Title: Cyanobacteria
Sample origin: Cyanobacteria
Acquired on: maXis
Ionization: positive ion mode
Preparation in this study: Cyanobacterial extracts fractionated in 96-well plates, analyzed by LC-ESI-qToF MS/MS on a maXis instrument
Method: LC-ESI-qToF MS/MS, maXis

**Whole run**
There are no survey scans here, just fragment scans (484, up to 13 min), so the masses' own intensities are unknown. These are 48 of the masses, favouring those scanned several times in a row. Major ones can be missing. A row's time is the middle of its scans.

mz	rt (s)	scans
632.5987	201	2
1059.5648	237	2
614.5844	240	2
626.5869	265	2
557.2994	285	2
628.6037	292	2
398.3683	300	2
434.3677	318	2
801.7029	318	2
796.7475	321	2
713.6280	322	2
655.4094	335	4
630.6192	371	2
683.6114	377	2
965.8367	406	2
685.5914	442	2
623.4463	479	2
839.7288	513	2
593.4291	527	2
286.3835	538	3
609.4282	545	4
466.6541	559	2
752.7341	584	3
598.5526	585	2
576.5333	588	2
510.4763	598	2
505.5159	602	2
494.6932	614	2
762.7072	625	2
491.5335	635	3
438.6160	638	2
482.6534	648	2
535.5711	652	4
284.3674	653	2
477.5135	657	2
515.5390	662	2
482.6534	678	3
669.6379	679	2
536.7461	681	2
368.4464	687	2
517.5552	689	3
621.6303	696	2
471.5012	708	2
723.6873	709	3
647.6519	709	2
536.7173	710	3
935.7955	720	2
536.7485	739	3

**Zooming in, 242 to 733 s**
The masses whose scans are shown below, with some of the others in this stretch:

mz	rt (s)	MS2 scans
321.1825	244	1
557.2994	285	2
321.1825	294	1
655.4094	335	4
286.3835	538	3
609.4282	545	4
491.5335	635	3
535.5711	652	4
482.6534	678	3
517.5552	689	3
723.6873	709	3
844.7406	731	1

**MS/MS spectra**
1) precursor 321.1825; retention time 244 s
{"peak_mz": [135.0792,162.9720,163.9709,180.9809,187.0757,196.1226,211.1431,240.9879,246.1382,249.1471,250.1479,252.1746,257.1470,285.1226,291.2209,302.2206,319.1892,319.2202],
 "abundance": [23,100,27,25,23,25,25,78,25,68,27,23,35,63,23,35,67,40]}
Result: Best ion formula, uncertain: C20H26NaO2+. This ion alone may not settle the call.

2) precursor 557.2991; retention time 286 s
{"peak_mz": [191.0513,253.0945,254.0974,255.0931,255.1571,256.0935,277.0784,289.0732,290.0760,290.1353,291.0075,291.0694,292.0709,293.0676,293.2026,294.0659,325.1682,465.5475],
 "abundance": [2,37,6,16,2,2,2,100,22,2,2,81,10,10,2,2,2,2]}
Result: Best ion formula, uncertain: C25H49O11S+. (p = 0.89). Likely class: Glycerolipids. A better scan would help confirm this.
Assigned peaks: m/z 253.0945 C9H17O8+

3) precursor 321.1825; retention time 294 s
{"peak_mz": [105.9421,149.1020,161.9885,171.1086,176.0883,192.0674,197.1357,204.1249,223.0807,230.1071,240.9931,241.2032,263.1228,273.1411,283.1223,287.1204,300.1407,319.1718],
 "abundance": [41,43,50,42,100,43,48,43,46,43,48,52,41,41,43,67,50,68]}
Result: Best ion formula, uncertain: C20H26NaO2+. This ion alone may not settle the call. Some main peaks are unassigned, so the spectrum may be mixed.

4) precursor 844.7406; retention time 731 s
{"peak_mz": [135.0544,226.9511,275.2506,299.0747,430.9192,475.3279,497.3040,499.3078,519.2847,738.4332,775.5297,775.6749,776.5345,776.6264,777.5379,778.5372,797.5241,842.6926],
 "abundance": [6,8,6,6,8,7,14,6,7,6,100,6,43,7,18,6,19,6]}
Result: Best ion formula, uncertain: C53H98NO6+. Some main peaks are unassigned, so the spectrum may be mixed.

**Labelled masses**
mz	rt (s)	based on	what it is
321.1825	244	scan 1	tentatively C20H26NaO2+
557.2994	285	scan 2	tentatively C25H49O11S+
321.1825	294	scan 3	tentatively C20H26NaO2+ (the spectrum may be mixed)
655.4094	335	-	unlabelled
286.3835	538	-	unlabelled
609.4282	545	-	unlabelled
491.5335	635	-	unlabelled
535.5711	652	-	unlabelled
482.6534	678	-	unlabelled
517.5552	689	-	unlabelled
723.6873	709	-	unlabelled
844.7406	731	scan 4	tentatively C53H98NO6+ (the spectrum may be mixed)